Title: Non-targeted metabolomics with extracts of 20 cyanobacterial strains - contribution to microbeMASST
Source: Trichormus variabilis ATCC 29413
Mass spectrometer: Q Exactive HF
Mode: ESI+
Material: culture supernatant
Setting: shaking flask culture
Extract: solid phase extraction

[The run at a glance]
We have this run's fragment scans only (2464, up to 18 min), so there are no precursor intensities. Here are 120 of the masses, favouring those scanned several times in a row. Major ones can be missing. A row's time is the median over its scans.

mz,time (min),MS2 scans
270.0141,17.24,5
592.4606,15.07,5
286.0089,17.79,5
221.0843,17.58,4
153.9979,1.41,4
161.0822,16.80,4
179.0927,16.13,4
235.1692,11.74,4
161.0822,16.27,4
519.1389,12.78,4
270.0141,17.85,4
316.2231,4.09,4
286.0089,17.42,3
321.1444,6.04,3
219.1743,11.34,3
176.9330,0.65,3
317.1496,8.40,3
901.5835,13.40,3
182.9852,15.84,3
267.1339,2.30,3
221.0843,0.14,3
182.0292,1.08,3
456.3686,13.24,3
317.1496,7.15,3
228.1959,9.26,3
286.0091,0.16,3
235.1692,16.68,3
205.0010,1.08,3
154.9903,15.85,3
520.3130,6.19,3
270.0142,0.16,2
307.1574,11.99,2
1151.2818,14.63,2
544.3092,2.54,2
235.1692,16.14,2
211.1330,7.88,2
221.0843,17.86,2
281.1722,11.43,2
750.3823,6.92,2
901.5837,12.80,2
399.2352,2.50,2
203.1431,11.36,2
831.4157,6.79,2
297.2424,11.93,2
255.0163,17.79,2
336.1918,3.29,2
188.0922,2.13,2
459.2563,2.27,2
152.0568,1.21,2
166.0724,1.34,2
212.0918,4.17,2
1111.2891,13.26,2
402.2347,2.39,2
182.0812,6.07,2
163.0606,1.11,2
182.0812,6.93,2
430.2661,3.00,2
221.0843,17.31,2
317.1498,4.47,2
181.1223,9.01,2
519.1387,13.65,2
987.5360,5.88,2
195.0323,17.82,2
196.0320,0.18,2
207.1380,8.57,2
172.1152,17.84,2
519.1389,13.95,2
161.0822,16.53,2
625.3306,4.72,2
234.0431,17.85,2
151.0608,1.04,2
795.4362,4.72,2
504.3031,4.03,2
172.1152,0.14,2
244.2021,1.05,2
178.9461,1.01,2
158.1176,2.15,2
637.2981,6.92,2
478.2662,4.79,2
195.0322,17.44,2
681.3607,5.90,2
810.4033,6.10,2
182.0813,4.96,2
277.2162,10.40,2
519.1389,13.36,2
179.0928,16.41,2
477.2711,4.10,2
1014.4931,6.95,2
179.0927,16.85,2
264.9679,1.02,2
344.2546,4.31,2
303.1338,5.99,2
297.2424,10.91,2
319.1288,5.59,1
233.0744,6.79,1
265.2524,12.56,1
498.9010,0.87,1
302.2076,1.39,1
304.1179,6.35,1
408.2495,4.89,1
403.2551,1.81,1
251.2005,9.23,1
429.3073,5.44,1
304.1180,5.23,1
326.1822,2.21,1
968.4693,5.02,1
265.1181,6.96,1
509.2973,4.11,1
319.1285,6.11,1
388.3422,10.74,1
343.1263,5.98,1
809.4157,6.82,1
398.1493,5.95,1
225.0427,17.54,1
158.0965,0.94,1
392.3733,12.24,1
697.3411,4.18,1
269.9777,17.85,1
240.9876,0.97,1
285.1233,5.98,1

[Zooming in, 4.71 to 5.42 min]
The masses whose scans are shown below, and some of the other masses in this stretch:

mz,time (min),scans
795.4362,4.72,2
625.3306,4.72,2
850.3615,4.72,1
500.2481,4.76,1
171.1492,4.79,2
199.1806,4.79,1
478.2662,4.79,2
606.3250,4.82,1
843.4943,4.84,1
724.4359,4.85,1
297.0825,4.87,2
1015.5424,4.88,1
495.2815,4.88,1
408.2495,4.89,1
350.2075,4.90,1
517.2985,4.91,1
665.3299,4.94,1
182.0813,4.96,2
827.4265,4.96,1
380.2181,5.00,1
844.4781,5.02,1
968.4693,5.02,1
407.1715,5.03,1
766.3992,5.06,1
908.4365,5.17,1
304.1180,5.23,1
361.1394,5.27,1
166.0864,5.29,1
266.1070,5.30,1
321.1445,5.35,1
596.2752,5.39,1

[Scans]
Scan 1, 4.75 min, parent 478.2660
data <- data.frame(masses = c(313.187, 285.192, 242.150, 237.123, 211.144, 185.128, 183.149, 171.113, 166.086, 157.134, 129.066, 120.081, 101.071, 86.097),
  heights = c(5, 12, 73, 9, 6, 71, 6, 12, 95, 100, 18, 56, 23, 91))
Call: Fragments: 166.086 C9H12NO2+, 157.134 C8H17N2O+. Likely formula C23H35N5O6 ([M+H]+, ion C23H36N5O6+). (p = 0.99). Likely class: Polypeptides.
Structure candidates for C23H35N5O6 [M+H]+, most likely first: CC(C)CC(NC(=O)C(C)N)C(=O)NCC(=O)NC(C)C(=O)NC(Cc1ccccc1)C(=O)O (in silico), p=0.17 | not listed, p=0.83

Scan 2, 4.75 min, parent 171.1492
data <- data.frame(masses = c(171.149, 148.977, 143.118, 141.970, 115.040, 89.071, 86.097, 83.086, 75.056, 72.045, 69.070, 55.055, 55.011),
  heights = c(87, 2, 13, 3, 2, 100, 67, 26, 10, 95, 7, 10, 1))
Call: Fragment formulas: 89.071 C3H9N2O+, 86.097 C5H12N+, 72.045 C3H6NO+. Likely formula C9H18N2O ([M+H]+, ion C9H19N2O+). (p = 0.88)

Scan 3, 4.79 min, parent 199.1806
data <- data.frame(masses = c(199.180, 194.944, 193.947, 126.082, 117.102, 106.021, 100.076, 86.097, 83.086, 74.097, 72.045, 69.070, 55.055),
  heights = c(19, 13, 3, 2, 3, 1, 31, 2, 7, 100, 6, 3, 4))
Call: Fragments: 100.076 C5H10NO+, 83.086 C6H11+, 74.097 C4H12N+, 72.045 C3H6NO+. Likely formula C11H22N2O ([M+H]+, ion C11H23N2O+). (p = 0.95). Likely class: Organic carbonic acids and derivatives.
Structure candidates for C11H22N2O [M+H]+, most likely first: 3-cyclohexyl-1,1-diethylurea, CCN(CC)C(=O)NC1CCCCC1, p=0.20 | not listed, p=0.80

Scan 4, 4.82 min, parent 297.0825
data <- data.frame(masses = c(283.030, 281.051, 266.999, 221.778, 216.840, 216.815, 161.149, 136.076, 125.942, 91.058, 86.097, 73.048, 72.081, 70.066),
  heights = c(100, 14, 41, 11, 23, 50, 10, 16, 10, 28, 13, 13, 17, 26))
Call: By mass alone: 86.097 C5H12N+, 70.066 C4H8N+. Possible markers: 70.066 (proline immonium).

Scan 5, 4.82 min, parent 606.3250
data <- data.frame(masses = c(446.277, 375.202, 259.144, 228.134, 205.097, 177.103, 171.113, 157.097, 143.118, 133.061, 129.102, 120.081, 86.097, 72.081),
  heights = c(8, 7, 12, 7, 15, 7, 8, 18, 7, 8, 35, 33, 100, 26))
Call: Peaks explained: 129.102 C6H13N2O+, 120.081 C8H10N+, 86.097 C5H12N+, 72.081 C4H10N+. Tentative composition C28H44N7O8+. (p = 0.79)

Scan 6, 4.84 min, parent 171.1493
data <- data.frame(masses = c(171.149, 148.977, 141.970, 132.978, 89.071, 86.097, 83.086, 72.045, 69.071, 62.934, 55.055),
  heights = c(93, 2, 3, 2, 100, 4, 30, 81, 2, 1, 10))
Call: Assigned product ions: 89.071 C3H9N2O+, 72.045 C3H6NO+. Likely formula C9H18N2O ([M+H]+, ion C9H19N2O+). (p = 0.90).
Structure candidates for C9H18N2O [M+H]+, most likely first: 3-Cyclohexyl-1,1-dimethylurea, CN(C)C(=O)NC1CCCCC1, p=0.28 | not listed, p=0.72

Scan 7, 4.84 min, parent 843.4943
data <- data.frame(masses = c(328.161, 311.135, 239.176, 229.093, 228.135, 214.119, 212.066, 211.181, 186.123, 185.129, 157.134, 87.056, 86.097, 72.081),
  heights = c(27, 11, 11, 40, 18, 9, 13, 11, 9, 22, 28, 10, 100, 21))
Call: By mass alone: 157.134 C8H17N2O+, 87.056 C3H7N2O+, 86.097 C5H12N+, 72.081 C4H10N+.

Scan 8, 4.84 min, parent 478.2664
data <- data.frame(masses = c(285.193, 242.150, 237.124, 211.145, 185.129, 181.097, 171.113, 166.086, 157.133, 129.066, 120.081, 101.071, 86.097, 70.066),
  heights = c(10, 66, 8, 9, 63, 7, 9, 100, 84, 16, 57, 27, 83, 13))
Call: Assigned ions: 166.086 C9H12NO2+, 157.133 C8H17N2O+, 86.097 C5H12N+. Likely formula C23H35N5O6 ([M+H]+, ion C23H36N5O6+). (p = 0.99). Likely class: Polypeptides.
Structure candidates for C23H35N5O6 [M+H]+, most likely first: CC(C)CC(NC(=O)C(C)N)C(=O)NCC(=O)NC(C)C(=O)NC(Cc1ccccc1)C(=O)O (in silico), p=0.17 | not listed, p=0.83

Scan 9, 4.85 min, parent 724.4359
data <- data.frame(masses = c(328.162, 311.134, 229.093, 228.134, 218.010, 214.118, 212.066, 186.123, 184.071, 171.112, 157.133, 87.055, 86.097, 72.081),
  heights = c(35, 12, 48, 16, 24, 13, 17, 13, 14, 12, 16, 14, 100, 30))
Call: By mass alone: 87.055 C3H7N2O+, 86.097 C5H12N+, 72.081 C4H10N+.

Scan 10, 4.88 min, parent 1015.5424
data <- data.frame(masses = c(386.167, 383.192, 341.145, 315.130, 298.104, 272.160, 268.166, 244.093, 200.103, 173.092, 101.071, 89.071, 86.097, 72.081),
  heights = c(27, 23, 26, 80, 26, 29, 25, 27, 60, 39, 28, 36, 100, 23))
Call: By mass alone: 173.092 C7H13N2O3+, 101.071 C4H9N2O+, 89.071 C3H9N2O+, 86.097 C5H12N+, 72.081 C4H10N+. Possible markers: 86.097 (leucine or isoleucine immonium).

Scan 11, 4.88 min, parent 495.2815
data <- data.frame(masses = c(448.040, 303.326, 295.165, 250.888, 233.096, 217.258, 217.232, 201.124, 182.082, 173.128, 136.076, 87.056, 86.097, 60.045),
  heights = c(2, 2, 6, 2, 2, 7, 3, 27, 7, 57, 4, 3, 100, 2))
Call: Fragments: 173.128 C8H17N2O2+, 86.097 C5H12N+. Likely formula C24H38N4O7 ([M+H]+, ion C24H39N4O7+). (p = 0.96). Likely class: Polypeptides.
Structure candidates for C24H38N4O7 [M+H]+, most likely first: CCC(C)C(NC(=O)C(N)CO)C(=O)NC(C(=O)NC(Cc1ccc(O)cc1)C(=O)O)C(C)CC (in silico), p=0.06 | CCC(C)C(NC(=O)C(N)CO)C(=O)NC(CC(C)C)C(=O)NC(Cc1ccc(O)cc1)C(=O)O (in silico), p=0.04 | not listed, p=0.90

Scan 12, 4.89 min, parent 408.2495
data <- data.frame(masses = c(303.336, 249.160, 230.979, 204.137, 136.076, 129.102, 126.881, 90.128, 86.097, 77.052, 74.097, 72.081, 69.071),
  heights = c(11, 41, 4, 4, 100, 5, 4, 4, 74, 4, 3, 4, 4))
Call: Peaks explained: 249.160 C14H21N2O2+, 136.076 C8H10NO+, 129.102 C6H13N2O+, 86.097 C5H12N+. Tentatively Tyr-Leu-Ile, CCC(C)C(NC(=O)C(CC(C)C)NC(=O)C(N)Cc1ccc(O)cc1)C(=O)O or a related isomer (C21H33N3O5, [M+H]+). (p = 0.52).
Structure candidates for C21H33N3O5 [M+H]+, most likely first: Tyr-Leu-Leu, CC(C)CC(NC(=O)C(CC(C)C)NC(=O)C(N)Cc1ccc(O)cc1)C(=O)O, p=0.04 | Tyr-Leu-Ile, CCC(C)C(NC(=O)C(CC(C)C)NC(=O)C(N)Cc1ccc(O)cc1)C(=O)O, p=0.04 | Neurotensin 11-13, CCC(C)C(NC(=O)C(N)Cc1ccc(O)cc1)C(=O)NC(CC(C)C)C(=O)O, p=0.03 | Leu-Tyr-Ile, CCC(C)C(NC(=O)C(Cc1ccc(O)cc1)NC(=O)C(N)CC(C)C)C(=O)O, p=0.03 | not listed, p=0.86

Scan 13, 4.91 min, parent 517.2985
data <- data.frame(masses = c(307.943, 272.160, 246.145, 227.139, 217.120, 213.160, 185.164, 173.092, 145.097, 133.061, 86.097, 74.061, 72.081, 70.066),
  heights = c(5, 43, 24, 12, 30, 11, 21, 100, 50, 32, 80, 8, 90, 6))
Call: Tentative composition C22H41N6O8+. The call may need more than this one scan. (p = 0.66)

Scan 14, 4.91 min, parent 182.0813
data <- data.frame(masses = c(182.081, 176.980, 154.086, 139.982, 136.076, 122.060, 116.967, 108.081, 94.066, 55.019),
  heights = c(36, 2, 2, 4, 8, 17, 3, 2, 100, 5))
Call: Assigned ions: 136.076 C8H10NO+, 122.060 C7H8NO+, 94.066 C6H8N+, 55.019 C3H3O+. Likely formula C9H11NO3 ([M+H]+, ion C9H12NO3+). (p = 0.91).
Structure candidates for C9H11NO3 [M+H]+, most likely first: 3-(5-formyl-4-methyl-1H-pyrrol-3-yl)propanoic acid, Cc1c(CCC(=O)O)c[nH]c1C=O, p=0.14 | 3-(2-formyl-4-methyl-1H-pyrrol-3-yl)propanoic acid, Cc1c[nH]c(C=O)c1CCC(=O)O, p=0.14 | not listed, p=0.72

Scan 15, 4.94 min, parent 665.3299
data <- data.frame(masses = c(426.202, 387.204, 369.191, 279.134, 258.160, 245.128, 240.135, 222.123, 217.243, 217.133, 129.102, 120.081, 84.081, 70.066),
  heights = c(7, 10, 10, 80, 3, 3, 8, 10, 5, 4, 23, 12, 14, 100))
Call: By mass alone: 129.102 C6H13N2O+, 120.081 C8H10N+, 84.081 C5H10N+, 70.066 C4H8N+. Possible markers: 70.066 (proline immonium).

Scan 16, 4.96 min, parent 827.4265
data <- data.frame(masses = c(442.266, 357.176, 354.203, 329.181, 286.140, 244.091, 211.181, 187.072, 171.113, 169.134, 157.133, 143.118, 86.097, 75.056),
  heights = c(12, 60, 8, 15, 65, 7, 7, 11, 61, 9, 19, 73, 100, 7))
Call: By mass alone: 171.113 C8H15N2O2+, 169.134 C9H17N2O+, 143.118 C7H15N2O+, 86.097 C5H12N+. Possible markers: 86.097 (leucine or isoleucine immonium).

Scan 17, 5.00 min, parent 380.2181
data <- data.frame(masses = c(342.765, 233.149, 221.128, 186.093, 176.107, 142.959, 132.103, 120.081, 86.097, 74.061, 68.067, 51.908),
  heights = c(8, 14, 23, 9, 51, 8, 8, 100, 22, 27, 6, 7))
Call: Assigned product ions: 221.128 C12H17N2O2+, 176.107 C11H14NO+, 120.081 C8H10N+, 74.061 C3H8NO+. Tentatively Phe-Leu-Thr, CC(C)CC(NC(=O)C(N)Cc1ccccc1)C(=O)NC(C(=O)O)C(C)O or a related isomer (C19H29N3O5, [M+H]+). (p = 0.52)

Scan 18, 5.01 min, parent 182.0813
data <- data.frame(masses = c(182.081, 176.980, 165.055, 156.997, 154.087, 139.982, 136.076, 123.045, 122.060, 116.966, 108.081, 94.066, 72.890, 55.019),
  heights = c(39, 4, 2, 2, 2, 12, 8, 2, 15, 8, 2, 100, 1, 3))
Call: Assigned ions: 136.076 C8H10NO+, 122.060 C7H8NO+, 94.066 C6H8N+. Likely formula C9H11NO3 ([M+H]+, ion C9H12NO3+). (p = 0.91).
Structure candidates for C9H11NO3 [M+H]+, most likely first: 3-(5-formyl-4-methyl-1H-pyrrol-3-yl)propanoic acid, Cc1c(CCC(=O)O)c[nH]c1C=O, p=0.14 | 3-(2-formyl-4-methyl-1H-pyrrol-3-yl)propanoic acid, Cc1c[nH]c(C=O)c1CCC(=O)O, p=0.14 | not listed, p=0.72

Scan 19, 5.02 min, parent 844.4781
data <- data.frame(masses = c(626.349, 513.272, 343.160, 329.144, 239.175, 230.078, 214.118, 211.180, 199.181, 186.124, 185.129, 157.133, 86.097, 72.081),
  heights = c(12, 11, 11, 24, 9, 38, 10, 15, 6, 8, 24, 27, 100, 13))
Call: By mass alone: 86.097 C5H12N+. Possible markers: 86.097 (leucine or isoleucine immonium).

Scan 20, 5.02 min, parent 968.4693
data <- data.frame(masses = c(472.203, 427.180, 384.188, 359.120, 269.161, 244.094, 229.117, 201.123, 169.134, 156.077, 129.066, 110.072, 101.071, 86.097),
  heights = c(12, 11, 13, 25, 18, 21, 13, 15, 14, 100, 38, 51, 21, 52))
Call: Assigned ions: 156.077 C6H10N3O2+, 86.097 C5H12N+. Tentative composition C42H62N15O12+. (p = 0.50)

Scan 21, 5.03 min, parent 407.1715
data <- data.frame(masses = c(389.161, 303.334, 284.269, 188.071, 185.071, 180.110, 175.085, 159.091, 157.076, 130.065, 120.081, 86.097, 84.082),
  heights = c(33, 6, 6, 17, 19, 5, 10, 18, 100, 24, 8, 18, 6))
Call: Assigned product ions: 185.071 C11H9N2O+, 159.091 C10H11N2+, 157.076 C10H9N2+, 130.065 C9H8N+. Likely formula C22H22N4O4 ([M+H]+, ion C22H23N4O4+). (p = 0.77). Likely class: Carboxylic acids and derivatives.
Structure candidates for C22H22N4O4 [M+H]+, most likely first: NC(C(=O)NC(Cc1c[nH]c2ccccc12)C(=O)O)C(O)c1c[nH]c2ccccc12 (in silico), p=0.17 | NC(Cc1c[nH]c2ccccc12)C(=O)OC(=O)C(N)Cc1c[nH]c2ccc(O)cc12, p=0.08 | not listed, p=0.75

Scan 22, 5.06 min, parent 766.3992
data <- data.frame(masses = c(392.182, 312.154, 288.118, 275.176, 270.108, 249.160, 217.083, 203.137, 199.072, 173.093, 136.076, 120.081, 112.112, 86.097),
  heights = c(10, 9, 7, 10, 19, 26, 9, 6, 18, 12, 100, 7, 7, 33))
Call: By mass alone: 173.093 C7H13N2O3+, 136.076 C8H10NO+, 120.081 C8H10N+, 112.112 C7H14N+, 86.097 C5H12N+. Possible markers: 136.076 (tyrosine immonium), 86.097 (leucine or isoleucine immonium).

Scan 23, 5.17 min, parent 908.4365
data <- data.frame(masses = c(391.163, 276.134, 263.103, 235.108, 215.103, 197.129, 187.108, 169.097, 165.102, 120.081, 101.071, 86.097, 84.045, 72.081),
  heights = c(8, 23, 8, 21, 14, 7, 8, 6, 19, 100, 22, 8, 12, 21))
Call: By mass alone: 165.102 C9H13N2O+, 120.081 C8H10N+, 101.071 C4H9N2O+, 84.045 C4H6NO+, 72.081 C4H10N+. Possible markers: 120.081 (phenylalanine immonium).

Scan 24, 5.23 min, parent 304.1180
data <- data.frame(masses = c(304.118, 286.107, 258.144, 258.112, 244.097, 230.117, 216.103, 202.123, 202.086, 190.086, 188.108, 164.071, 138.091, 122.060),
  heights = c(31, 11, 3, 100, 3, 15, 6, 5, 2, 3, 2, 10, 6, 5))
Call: Assigned product ions: 286.107 C16H16NO4+, 258.112 C15H16NO3+, 230.117 C14H16NO2+. Likely formula C16H17NO5 ([M+H]+, ion C16H18NO5+). (p = 0.71)

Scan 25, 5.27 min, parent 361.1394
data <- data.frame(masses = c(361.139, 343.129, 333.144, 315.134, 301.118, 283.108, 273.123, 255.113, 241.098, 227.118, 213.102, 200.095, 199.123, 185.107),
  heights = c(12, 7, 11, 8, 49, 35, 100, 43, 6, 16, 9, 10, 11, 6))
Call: Fragment formulas: 301.118 C16H17N2O4+, 273.123 C15H17N2O3+, 255.113 C15H15N2O2+. Likely formula C18H20N2O6 ([M+H]+, ion C18H21N2O6+). (p = 0.96).
Structure candidates for C18H20N2O6 [M+H]+, most likely first: CC1=C(CCC(=O)O)C(=Cc2[nH]c(C=O)c(C)c2CCC(=O)O)NC1=O (in silico), p=0.09 | Cc1c(-c2[nH]c(C=O)c(CCC(=O)O)c2C)[nH]c(C=O)c1CCC(=O)O (in silico), p=0.03 | Cc1c(C=O)[nH]c(-c2[nH]c(C=O)c(C)c2CCC(=O)O)c1CCC(=O)O (in silico), p=0.03 | not listed, p=0.85

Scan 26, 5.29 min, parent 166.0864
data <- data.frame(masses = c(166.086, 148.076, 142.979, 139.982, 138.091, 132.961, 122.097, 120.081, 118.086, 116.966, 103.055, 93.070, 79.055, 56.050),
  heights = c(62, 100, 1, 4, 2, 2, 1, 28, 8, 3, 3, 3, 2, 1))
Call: Fragment formulas: 148.076 C9H10NO+, 120.081 C8H10N+. Likely formula C9H11NO2 ([M+H]+, ion C9H12NO2+). (p = 0.89)

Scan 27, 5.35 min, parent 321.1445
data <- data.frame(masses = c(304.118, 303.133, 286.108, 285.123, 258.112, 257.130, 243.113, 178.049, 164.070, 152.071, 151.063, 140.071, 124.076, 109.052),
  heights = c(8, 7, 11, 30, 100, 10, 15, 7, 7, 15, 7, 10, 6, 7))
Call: Fragment formulas: 285.123 C16H17N2O3+, 258.112 C15H16NO3+, 243.113 C14H15N2O2+. Composition C16H21N2O5+; not identified further. (p = 0.99)

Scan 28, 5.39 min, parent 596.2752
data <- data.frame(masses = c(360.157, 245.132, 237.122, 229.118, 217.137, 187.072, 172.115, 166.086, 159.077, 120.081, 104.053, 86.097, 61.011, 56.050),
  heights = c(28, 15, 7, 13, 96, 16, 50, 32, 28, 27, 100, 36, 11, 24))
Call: Fragments: 217.137 C10H21N2OS+, 104.053 C4H10NS+. Likely formula C27H41N5O8S ([M+H]+, ion C27H42N5O8S+). (p = 0.99). Likely class: Carboxylic acids and derivatives.
Structure candidates for C27H41N5O8S [M+H]+, most likely first: CSCCC(N)C(=O)NC(CC(C)C)C(=O)NC(CC(=O)O)C(=O)NC(C)C(=O)NC(Cc1ccccc1)C(=O)O (in silico), p=0.19 | not listed, p=0.81

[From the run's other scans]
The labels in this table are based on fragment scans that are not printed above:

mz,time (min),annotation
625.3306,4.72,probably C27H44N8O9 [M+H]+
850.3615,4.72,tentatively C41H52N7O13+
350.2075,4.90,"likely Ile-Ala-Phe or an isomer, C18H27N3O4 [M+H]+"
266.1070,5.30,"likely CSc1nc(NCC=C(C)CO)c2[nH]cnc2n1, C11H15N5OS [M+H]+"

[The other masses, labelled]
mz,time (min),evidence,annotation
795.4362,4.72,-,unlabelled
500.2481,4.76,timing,probably [M+Na]+ of the molecule that gives 478.2662 (C23H35N5O6)
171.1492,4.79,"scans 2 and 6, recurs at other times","probably C9H18N2O [M+H]+ (perhaps background, or a peak's tail)"
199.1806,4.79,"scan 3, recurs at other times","probably C11H22N2O [M+H]+ (perhaps background, or a peak's tail)"
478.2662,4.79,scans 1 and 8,probably C23H35N5O6 [M+H]+
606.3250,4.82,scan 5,tentatively C28H44N7O8+
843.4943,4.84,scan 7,unlabelled
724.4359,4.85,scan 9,unlabelled
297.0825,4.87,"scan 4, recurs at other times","unlabelled (perhaps background, or a peak's tail)"
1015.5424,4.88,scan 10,unlabelled
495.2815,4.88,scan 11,probably C24H38N4O7 [M+H]+
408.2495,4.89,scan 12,"tentatively Tyr-Leu-Ile or an isomer, C21H33N3O5 [M+H]+"
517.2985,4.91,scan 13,tentatively C22H41N6O8+
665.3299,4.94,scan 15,unlabelled
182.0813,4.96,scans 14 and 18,probably C9H11NO3 [M+H]+
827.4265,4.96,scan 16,unlabelled
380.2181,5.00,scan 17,"tentatively Phe-Leu-Thr or an isomer, C19H29N3O5 [M+H]+"
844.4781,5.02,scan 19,unlabelled
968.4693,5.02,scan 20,tentatively C42H62N15O12+
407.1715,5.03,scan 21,probably C22H22N4O4 [M+H]+
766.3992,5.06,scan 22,unlabelled
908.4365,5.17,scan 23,unlabelled
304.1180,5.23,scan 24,probably C16H17NO5 [M+H]+
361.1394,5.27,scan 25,probably C18H20N2O6 [M+H]+
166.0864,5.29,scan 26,probably C9H11NO2 [M+H]+
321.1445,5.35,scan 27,C16H21N2O5+
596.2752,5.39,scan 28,probably C27H41N5O8S [M+H]+

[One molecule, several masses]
- At 4.79 min, 2 masses probably come from one molecule, C23H35N5O6: 478.2662 [M+H]+ and 500.2481 [M+Na]+.